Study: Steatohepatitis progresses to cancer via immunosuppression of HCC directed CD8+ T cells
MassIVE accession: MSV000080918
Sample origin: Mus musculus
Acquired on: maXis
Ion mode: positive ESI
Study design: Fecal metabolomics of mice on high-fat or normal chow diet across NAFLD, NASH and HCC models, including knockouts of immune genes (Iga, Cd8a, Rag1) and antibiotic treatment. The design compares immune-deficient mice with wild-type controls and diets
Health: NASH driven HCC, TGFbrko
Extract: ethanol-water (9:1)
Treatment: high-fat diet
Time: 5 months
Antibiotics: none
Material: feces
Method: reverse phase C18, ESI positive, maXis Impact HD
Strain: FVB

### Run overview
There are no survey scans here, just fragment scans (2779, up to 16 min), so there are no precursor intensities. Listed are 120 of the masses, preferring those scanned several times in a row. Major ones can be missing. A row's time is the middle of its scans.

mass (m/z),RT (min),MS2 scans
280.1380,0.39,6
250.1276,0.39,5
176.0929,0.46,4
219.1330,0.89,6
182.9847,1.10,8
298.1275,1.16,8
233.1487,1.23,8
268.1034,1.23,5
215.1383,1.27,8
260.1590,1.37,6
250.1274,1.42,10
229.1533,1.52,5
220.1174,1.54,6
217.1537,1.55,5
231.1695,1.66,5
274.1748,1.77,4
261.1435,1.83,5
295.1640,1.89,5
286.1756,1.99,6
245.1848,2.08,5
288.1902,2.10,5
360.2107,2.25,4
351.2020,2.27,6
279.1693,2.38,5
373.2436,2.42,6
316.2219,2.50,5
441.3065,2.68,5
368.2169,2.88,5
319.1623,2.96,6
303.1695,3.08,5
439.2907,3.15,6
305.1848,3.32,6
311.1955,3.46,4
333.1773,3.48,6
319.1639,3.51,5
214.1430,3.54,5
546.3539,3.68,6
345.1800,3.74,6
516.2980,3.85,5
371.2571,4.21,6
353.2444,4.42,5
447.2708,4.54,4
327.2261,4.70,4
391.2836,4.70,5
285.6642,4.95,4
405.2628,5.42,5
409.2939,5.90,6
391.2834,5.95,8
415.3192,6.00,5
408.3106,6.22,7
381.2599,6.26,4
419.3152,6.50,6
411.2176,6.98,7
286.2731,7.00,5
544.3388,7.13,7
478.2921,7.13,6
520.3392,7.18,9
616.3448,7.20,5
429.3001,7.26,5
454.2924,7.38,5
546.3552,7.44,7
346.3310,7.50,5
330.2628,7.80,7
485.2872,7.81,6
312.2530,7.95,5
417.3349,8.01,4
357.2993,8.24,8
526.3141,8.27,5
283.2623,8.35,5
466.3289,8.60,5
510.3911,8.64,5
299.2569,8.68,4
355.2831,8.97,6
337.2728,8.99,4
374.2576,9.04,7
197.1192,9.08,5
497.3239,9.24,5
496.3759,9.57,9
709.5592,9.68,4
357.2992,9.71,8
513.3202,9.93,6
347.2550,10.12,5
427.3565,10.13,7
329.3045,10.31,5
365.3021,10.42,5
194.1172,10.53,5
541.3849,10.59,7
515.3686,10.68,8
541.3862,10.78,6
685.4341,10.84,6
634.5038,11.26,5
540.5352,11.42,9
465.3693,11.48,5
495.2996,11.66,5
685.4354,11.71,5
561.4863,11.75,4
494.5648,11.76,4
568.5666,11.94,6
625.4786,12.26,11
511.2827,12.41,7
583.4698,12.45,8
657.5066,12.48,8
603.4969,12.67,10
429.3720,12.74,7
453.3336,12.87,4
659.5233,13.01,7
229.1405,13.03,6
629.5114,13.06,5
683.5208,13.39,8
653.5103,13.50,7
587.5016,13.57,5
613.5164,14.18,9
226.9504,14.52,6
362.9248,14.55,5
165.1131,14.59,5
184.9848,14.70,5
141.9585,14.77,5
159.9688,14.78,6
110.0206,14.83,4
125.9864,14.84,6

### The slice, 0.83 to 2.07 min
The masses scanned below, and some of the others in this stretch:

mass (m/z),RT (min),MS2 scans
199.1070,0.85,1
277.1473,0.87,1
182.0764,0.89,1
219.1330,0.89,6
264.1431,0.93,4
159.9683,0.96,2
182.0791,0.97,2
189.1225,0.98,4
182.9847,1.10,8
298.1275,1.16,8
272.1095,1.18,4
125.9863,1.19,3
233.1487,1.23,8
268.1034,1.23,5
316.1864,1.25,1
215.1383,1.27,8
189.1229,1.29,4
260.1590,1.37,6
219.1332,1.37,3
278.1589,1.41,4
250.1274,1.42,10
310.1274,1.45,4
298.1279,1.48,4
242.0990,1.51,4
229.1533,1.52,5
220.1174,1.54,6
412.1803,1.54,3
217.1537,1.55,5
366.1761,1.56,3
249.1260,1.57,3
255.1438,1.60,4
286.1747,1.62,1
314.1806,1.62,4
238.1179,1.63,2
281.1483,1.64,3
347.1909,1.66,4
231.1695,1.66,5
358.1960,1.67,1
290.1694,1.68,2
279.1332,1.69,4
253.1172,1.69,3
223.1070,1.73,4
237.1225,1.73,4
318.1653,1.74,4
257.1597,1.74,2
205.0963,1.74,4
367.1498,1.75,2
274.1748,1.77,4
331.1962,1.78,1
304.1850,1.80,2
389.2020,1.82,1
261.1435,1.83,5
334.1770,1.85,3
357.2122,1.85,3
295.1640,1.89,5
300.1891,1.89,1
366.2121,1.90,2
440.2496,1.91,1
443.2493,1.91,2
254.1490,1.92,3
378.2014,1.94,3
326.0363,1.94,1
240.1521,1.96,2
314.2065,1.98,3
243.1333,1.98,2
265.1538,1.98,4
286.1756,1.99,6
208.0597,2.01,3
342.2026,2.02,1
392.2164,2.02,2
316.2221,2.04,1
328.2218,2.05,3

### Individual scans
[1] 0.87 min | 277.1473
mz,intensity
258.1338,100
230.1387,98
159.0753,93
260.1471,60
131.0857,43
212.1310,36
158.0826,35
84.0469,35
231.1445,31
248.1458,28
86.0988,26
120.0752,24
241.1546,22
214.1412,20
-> Small ions: 131.0857 C10H11+.

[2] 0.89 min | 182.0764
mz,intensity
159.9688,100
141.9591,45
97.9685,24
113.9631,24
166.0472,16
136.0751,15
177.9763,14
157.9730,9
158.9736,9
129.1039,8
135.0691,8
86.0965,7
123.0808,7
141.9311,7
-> Likely inorganic or metal-containing ion.

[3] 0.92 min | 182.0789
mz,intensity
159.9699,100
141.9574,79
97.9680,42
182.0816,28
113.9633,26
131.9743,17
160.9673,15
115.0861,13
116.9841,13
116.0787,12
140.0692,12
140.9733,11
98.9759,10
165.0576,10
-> Likely inorganic or metal-containing ion.

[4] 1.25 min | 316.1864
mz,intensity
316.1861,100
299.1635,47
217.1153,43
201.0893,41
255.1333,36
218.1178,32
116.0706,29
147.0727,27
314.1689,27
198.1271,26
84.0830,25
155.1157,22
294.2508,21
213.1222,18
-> Tentative composition C14H26N3O5+. A better scan would help confirm this.

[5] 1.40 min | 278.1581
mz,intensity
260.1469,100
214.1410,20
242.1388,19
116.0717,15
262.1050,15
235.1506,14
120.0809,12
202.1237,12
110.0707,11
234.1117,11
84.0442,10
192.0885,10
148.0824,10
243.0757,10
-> Tentative composition C12H24NO6+. A better scan would help confirm this.

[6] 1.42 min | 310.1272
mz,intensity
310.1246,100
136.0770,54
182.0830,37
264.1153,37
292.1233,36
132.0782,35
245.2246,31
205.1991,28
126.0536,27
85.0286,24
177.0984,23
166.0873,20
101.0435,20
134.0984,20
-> Small ions: 85.0286 C4H5O2+.

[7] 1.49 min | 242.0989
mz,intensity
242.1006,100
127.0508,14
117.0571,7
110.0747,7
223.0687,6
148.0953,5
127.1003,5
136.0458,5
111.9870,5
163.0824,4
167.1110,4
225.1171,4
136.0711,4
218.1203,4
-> Ion formula C9H17NNaO5+; adduct and structure open. This ion alone may not settle the call.

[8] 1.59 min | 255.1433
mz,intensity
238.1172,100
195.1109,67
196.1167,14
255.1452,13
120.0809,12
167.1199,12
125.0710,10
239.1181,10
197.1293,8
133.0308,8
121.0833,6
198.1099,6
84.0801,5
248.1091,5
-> Tentative composition C11H19N4O3+. A better scan would help confirm this.
Annotated peaks: 255.1452 = precursor; 238.1172 = C11H16N3O3+ (NH3 lost); 197.1293 = C10H17N2O2+ (CH2N2O lost); 125.0710 = C6H9N2O+ (C5H10N2O2 lost); 120.0809 = C8H10N+ (C3H9N3O3 lost); 84.0801 = C5H10N+ (C6H9N3O3 lost)

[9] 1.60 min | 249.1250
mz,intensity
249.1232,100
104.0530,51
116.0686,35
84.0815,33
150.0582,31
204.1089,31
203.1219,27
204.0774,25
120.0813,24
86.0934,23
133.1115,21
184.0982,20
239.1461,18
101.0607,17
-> Small ions: 120.0813 C8H10N+, 84.0815 C5H10N+. Often a marker: 120.0813 (phenylalanine immonium), 84.0815 (lysine or pipecolate immonium); isomers are possible.

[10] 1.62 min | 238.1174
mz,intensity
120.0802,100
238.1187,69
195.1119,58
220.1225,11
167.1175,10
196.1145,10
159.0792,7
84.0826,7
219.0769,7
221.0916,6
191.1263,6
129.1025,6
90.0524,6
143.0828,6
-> Losses from the precursor: HNCO to 195.1119. Ranked ion formulas (unconfirmed): C11H16N3O3+ 0.91. The first would be C11H15N3O3 as [M+H]+. Under C11H16N3O3+: peaks explained: 221.0916 C11H13N2O3+, 195.1119 C10H15N2O2+, 167.1175 C9H15N2O+, 129.1025 C6H13N2O+, 120.0802 C8H10N+.

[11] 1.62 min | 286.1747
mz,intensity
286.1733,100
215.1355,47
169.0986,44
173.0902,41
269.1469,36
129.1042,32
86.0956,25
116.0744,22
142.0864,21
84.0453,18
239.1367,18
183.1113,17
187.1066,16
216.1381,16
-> Small ions: 142.0864 C7H12NO2+, 86.0956 C5H12N+, 84.0453 C4H6NO+. Often a marker: 86.0956 (leucine or isoleucine immonium), 84.0453 (glutamate or glutamine fragment); isomers are possible.

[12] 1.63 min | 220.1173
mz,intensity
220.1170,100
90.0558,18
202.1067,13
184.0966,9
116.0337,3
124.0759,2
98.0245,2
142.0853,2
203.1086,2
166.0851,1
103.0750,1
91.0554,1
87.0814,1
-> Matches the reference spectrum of pantothenic acid. Formula C9H17NO5, ion [M+H]+, structure CC(C)(CO)C(O)C(=O)NCCC(=O)O. Class: Organic oxygen compounds / Organooxygen compounds.
Annotated peaks: 220.1170 = precursor; 202.1067 = C9H16NO4+ (H2O lost); 184.0966 = C9H14NO3+ (2 H2O lost); 166.0851 = C9H12NO2+ (3 H2O lost); 142.0853 = C7H12NO2+ (C2H6O3 lost); 124.0759 = C7H10NO+; 116.0337 = C4H6NO3+ (C5H12O2 lost); 103.0750 = C5H11O2+ (C4H7NO3 lost); 98.0245 = C4H4NO2+; 90.0558 = C3H8NO2+ (C6H10O3 lost)

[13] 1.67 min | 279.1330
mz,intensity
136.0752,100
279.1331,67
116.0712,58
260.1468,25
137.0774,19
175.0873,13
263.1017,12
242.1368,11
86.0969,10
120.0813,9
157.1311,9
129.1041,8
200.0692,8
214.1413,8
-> [M+H]+ of C14H18N2O4; a weak lead is tyrosyl-proline, NC(Cc1ccc(O)cc1)C(=O)N1CCCC1C(=O)O or something close to it. Likely class: Carboxylic acids and derivatives.
Annotated peaks: 279.1331 = precursor; 263.1017 = C13H15N2O4+ (CH4 lost); 200.0692 = C12H10NO2+; 175.0873 = C10H11N2O+ (C4H8O3 lost); 136.0752 = C8H10NO+ (C6H9NO3 lost); 120.0813 = C8H10N+ (C6H9NO4 lost); 116.0712 = C5H10NO2+ (C9H9NO2 lost); 86.0969 = C5H12N+ (C9H7NO4 lost)
Candidates for C14H18N2O4 [M+H]+, with the chance of each: 36% tyrosyl-proline, NC(Cc1ccc(O)cc1)C(=O)N1CCCC1C(=O)O; 64% none of these

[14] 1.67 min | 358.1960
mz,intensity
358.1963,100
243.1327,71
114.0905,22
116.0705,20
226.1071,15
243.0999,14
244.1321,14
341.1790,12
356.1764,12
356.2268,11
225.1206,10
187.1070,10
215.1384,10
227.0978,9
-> C16H28N3O6+; most likely C16H27N3O6 as [M+H]+. No structure assigned. A better scan would help confirm this.
Annotated peaks: 358.1963 = precursor; 244.1321 = C15H18NO2+; 243.1327 = C11H19N2O4+ (C5H9NO2 lost); 226.1071 = C11H16NO4+ (C5H12N2O2 lost); 215.1384 = C10H19N2O3+ (C6H9NO3 lost); 187.1070 = C8H15N2O3+ (C8H13NO3 lost); 116.0705 = C5H10NO2+; 114.0905 = C6H12NO+
Candidates for C16H27N3O6 [M+H]+, with the chance of each: 13% NCCCCCC(=O)NC(CCC(=O)O)C(=O)N1CCCC1C(=O)O (in silico); 87% none of these

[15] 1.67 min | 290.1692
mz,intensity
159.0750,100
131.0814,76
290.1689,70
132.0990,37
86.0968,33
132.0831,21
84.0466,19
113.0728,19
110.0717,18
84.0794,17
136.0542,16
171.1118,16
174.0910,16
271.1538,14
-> Ion formula C12H24N3O5+; adduct and structure open. A better scan would help confirm this.

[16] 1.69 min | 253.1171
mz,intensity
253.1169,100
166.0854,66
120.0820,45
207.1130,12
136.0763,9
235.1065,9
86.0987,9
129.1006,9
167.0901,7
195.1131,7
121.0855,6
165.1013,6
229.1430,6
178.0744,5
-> [M+H]+ of C12H16N2O4; a weak lead is Ser-phe, NC(CO)C(=O)NC(Cc1ccccc1)C(=O)O or something close to it. Likely class: Carboxylic acids and derivatives.
Annotated peaks: 253.1169 = precursor; 235.1065 = C12H15N2O3+ (H2O lost); 207.1130 = C11H15N2O2+ (CH2O2 lost); 195.1131 = C10H15N2O2+ (C2H2O2 lost); 166.0854 = C9H12NO2+ (C3H5NO2 lost); 165.1013 = C9H13N2O+ (C3H4O3 lost); 136.0763 = C8H10NO+ (C4H7NO3 lost)
Candidates for C12H16N2O4 [M+H]+, with the chance of each: 21% Ser-phe, NC(CO)C(=O)NC(Cc1ccccc1)C(=O)O; 79% none of these

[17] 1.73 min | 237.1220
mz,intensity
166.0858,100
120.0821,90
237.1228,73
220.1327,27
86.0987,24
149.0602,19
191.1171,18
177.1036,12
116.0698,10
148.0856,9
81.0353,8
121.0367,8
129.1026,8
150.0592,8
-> Ion formula C12H17N2O3+; adduct and structure open. A better scan would help confirm this.

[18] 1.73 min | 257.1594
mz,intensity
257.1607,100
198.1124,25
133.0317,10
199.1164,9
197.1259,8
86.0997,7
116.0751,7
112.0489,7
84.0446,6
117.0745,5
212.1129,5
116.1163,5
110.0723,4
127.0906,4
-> Tentative composition C11H21N4O3+. A better scan would help confirm this.

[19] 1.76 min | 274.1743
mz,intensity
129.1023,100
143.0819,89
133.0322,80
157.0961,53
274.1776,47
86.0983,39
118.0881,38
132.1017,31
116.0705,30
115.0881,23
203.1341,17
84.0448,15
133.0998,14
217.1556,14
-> C12H24N3O4+; most likely C12H23N3O4 as [M+H]+. No structure assigned. A better scan would help confirm this.
Annotated peaks: 274.1776 = precursor; 217.1556 = C10H21N2O3+ (C2H3NO lost); 157.0961 = C7H13N2O2+ (C5H11NO2 lost); 143.0819 = C6H11N2O2+ (C6H13NO2 lost); 132.1017 = C6H14NO2+ (C6H10N2O2 lost); 129.1023 = C6H13N2O+ (C6H11NO3 lost); 116.0705 = C5H10NO2+ (C7H14N2O2 lost); 84.0448 = C4H6NO+ (C8H18N2O3 lost)
Candidates for C12H23N3O4 [M+H]+, with the chance of each: 31% Ala-Ala-Leu, CC(C)CC(NC(=O)C(C)NC(=O)C(C)N)C(=O)O; 6% Ala-Ala-Ile, CCC(C)C(NC(=O)C(C)NC(=O)C(C)N)C(=O)O; 63% none of these

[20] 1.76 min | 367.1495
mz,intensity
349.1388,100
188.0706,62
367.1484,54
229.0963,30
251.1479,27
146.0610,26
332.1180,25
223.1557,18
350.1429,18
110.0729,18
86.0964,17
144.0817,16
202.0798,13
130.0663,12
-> [M+H]+ of C17H22N2O7; a weak lead is 1-beta-D-Glucopyranosyl-L-tryptophan, NC(Cc1cn(C2OC(CO)C(O)C(O)C2O)c2ccccc12)C(=O)O or something close to it.
Annotated peaks: 367.1484 = precursor; 349.1388 = C17H21N2O6+ (H2O lost); 229.0963 = C13H13N2O2+ (C4H10O5 lost); 223.1557 = C13H21NO2+•; 188.0706 = C11H10NO2+ (C6H13NO5 lost); 86.0964 = C5H12N+
Candidates for C17H22N2O7 [M+H]+, with the chance of each: 16% 1-beta-D-Glucopyranosyl-L-tryptophan, NC(Cc1cn(C2OC(CO)C(O)C(O)C2O)c2ccccc12)C(=O)O; 4% Tryptophan 2-C-mannoside, NC(Cc1c(C2OC(CO)C(O)C(O)C2O)[nH]c2ccccc12)C(=O)O; 80% none of these

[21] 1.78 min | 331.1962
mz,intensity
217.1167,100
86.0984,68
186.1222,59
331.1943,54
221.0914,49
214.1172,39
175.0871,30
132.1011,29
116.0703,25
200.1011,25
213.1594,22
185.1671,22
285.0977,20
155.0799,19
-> Small ions: 116.0703 C5H10NO2+.

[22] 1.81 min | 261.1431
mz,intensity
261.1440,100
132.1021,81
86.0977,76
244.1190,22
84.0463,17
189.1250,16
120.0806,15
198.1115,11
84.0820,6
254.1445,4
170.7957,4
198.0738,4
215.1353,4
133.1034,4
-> [M+H]+ of C11H20N2O5; a weak lead is gamma-Glutamylleucine, CC(C)CC(NC(=O)CCC(N)C(=O)O)C(=O)O or something close to it. Likely class: Carboxylic acids and derivatives. A better scan would help confirm this.
Annotated peaks: 261.1440 = precursor; 244.1190 = C11H18NO5+ (NH3 lost); 198.1115 = C10H16NO3+ (CH5NO2 lost); 132.1021 = C6H14NO2+ (C5H7NO3 lost); 120.0806 = C8H10N+
Candidates for C11H20N2O5 [M+H]+, with the chance of each: 17% gamma-Glutamylleucine, CC(C)CC(NC(=O)CCC(N)C(=O)O)C(=O)O; 16% gamma-Glu-Ile, CCC(C)C(NC(=O)CCC(N)C(=O)O)C(=O)O; 3% 2-[[(4S)-4-amino-4-carboxybutanoyl]amino]hexanoic acid, CCCCC(NC(=O)CCC(N)C(=O)O)C(=O)O; 64% none of these

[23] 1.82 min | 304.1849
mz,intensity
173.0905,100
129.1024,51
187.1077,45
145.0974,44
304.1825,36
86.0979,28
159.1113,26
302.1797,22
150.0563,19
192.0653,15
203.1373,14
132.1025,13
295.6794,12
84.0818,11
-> Tentative composition C13H26N3O5+. A better scan would help confirm this.

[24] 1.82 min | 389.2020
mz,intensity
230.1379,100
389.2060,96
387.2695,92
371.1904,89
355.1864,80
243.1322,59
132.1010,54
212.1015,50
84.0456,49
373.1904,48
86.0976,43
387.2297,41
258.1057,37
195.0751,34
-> Losses from the precursor: H2O to 371.1904.

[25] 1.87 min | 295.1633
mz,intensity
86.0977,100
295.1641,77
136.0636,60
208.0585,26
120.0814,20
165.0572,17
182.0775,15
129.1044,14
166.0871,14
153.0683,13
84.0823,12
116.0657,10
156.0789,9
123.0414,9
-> Ion formula C15H23N2O4+; adduct and structure open. A better scan would help confirm this.

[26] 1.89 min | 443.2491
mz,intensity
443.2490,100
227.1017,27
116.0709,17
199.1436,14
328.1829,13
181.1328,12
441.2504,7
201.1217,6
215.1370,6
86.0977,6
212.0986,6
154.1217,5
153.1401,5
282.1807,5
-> C20H35N4O7+; most likely C20H34N4O7 as [M+H]+. No structure assigned.
Annotated peaks: 443.2490 = precursor; 282.1807 = C14H24N3O3+ (C6H11NO4 lost); 227.1017 = C10H15N2O4+; 201.1217 = C9H17N2O3+; 199.1436 = C10H19N2O2+; 181.1328 = C10H17N2O+; 154.1217 = C9H16NO+; 116.0709 = C5H10NO2+

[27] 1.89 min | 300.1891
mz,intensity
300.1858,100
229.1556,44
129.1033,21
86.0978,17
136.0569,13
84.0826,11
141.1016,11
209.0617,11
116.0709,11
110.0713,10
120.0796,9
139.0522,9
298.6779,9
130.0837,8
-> Small ions: 116.0709 C5H10NO2+.

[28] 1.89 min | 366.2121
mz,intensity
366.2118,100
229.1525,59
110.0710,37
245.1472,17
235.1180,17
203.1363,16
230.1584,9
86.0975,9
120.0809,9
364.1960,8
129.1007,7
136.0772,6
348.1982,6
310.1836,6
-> Tentative composition C17H28N5O4+.
Annotated peaks: 366.2118 = precursor; 235.1180 = C11H15N4O2+ (C6H13NO2 lost); 120.0809 = C8H10N+; 110.0710 = C5H8N3+
Candidates for C17H27N5O4 [M+H]+, with the chance of each: 15% CC(C)CC(NC(=O)C1CCCN1C(=O)C(N)Cc1cnc[nH]1)C(=O)O; 9% CCC(C)C(NC(=O)C1CCCN1C(=O)C(N)Cc1cnc[nH]1)C(=O)O; 5% COC(=O)C(NC(=O)C1CCCN1C(=O)C(N)Cc1cnc[nH]1)C(C)C (in silico); 71% none of these

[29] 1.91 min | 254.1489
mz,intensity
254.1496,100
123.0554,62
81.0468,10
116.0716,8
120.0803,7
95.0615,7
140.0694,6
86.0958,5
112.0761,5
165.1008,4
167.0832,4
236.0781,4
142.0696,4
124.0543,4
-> C12H20N3O3+; most likely C12H19N3O3 as [M+H]+. No structure assigned. Likely class: Carboxylic acids and derivatives. A better scan would help confirm this.
Annotated peaks: 254.1496 = precursor; 165.1008 = C9H13N2O+ (C3H7NO2 lost); 140.0694 = C7H10NO2+ (C5H10N2O lost); 123.0554 = C6H7N2O+ (C6H13NO2 lost); 120.0803 = C8H10N+ (C4H10N2O3 lost); 112.0761 = C6H10NO+ (C6H10N2O2 lost); 86.0958 = C5H12N+ (C7H8N2O3 lost)

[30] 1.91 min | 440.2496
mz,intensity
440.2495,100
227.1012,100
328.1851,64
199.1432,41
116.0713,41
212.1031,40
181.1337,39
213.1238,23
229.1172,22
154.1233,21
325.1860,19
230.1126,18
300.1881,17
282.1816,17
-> C20H34N5O6+; most likely C20H33N5O6 as [M+H]+. No structure assigned.
Annotated peaks: 440.2495 = precursor; 328.1851 = C15H26N3O5+ (C5H8N2O lost); 325.1860 = C15H25N4O4+ (C5H9NO2 lost); 300.1881 = C9H26N5O6+ (C11H8 lost); 282.1816 = C14H24N3O3+ (C6H10N2O3 lost); 230.1126 = C9H16N3O4+; 229.1172 = C10H17N2O4+; 227.1012 = C10H15N2O4+; 213.1238 = C10H17N2O3+; 212.1031 = C9H14N3O3+; 199.1432 = C10H19N2O2+; 181.1337 = C10H17N2O+; 154.1233 = C9H16NO+; 116.0713 = C5H10NO2+

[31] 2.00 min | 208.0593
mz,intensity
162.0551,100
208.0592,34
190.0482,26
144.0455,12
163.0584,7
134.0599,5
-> Tentative composition C10H10NO4+. A better scan would help confirm this.
Annotated peaks: 208.0592 = precursor; 162.0551 = C9H8NO2+ (CH2O2 lost); 134.0599 = C8H8NO+ (C2H2O3 lost)

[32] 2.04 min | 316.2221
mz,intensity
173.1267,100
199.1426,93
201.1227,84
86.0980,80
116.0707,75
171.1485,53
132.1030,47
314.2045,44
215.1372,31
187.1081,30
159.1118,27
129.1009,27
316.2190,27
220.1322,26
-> Tentative composition C15H30N3O4+. A better scan would help confirm this.

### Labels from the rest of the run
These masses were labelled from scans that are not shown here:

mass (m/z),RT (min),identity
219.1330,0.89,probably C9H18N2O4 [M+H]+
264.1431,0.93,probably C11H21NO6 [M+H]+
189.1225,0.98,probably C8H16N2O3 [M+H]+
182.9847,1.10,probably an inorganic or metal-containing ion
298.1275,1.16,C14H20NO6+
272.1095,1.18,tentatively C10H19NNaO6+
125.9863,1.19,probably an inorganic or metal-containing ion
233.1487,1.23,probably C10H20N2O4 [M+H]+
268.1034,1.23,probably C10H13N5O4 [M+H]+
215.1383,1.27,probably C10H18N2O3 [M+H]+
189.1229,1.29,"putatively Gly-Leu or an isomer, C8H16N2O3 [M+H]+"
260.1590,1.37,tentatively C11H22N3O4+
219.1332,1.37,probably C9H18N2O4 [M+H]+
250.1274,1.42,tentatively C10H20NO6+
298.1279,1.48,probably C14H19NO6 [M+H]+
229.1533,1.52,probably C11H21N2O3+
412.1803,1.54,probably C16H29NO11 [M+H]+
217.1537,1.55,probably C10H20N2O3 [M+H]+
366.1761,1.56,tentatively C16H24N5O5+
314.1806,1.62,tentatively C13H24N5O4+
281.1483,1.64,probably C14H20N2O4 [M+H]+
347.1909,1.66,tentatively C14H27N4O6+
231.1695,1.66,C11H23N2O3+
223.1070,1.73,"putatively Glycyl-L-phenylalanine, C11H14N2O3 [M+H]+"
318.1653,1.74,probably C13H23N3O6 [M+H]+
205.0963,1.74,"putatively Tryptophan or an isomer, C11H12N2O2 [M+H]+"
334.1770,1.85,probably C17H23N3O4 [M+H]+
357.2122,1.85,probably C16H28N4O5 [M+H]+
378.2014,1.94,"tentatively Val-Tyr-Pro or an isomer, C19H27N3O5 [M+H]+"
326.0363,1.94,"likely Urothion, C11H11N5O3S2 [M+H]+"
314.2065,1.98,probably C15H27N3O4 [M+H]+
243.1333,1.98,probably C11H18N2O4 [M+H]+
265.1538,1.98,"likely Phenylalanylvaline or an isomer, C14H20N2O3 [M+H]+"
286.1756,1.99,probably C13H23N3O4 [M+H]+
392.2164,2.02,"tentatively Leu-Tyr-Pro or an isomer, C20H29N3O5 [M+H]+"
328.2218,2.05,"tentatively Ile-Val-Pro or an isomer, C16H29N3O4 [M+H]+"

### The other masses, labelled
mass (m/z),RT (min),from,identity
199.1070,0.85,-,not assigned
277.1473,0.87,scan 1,not assigned
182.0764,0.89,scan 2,probably an inorganic or metal-containing ion
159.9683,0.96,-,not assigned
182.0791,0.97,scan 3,probably an inorganic or metal-containing ion
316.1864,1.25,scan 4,tentatively C14H26N3O5+
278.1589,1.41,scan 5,tentatively C12H24NO6+
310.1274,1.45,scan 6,not assigned
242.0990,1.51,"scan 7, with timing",probably [M+Na]+ of the molecule that gives 220.1174 (putatively pantothenic acid)
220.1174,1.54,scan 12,"putatively pantothenic acid, C9H17NO5 [M+H]+"
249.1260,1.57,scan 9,not assigned
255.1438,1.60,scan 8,tentatively C11H19N4O3+
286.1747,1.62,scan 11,not assigned
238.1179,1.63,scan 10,not assigned
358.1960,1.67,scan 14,probably C16H27N3O6 [M+H]+
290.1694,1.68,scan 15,probably C12H24N3O5+
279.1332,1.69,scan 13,"tentatively tyrosyl-proline or an isomer, C14H18N2O4 [M+H]+"
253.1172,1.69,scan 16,"tentatively Ser-phe or an isomer, C12H16N2O4 [M+H]+"
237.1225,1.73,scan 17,probably C12H17N2O3+
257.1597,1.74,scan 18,tentatively C11H21N4O3+
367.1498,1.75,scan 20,"tentatively 1-beta-D-Glucopyranosyl-L-tryptophan or an isomer, C17H22N2O7 [M+H]+"
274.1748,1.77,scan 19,probably C12H23N3O4 [M+H]+
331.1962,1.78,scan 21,not assigned
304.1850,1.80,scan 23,tentatively C13H26N3O5+
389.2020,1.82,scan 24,not assigned
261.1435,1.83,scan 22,"tentatively gamma-Glutamylleucine or an isomer, C11H20N2O5 [M+H]+"
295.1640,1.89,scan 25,probably C15H23N2O4+
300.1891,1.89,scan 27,not assigned
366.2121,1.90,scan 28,tentatively C17H28N5O4+
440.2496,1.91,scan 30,probably C20H33N5O6 [M+H]+
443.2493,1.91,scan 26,probably C20H34N4O7 [M+H]+
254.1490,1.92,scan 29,probably C12H19N3O3 [M+H]+
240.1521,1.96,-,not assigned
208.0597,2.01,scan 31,tentatively C10H10NO4+
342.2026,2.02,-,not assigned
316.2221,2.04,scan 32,tentatively C15H30N3O4+

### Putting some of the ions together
- At 1.54 min, 2 masses probably come from one molecule, putatively pantothenic acid (C9H17NO5): 220.1174 [M+H]+ and 242.0990 [M+Na]+.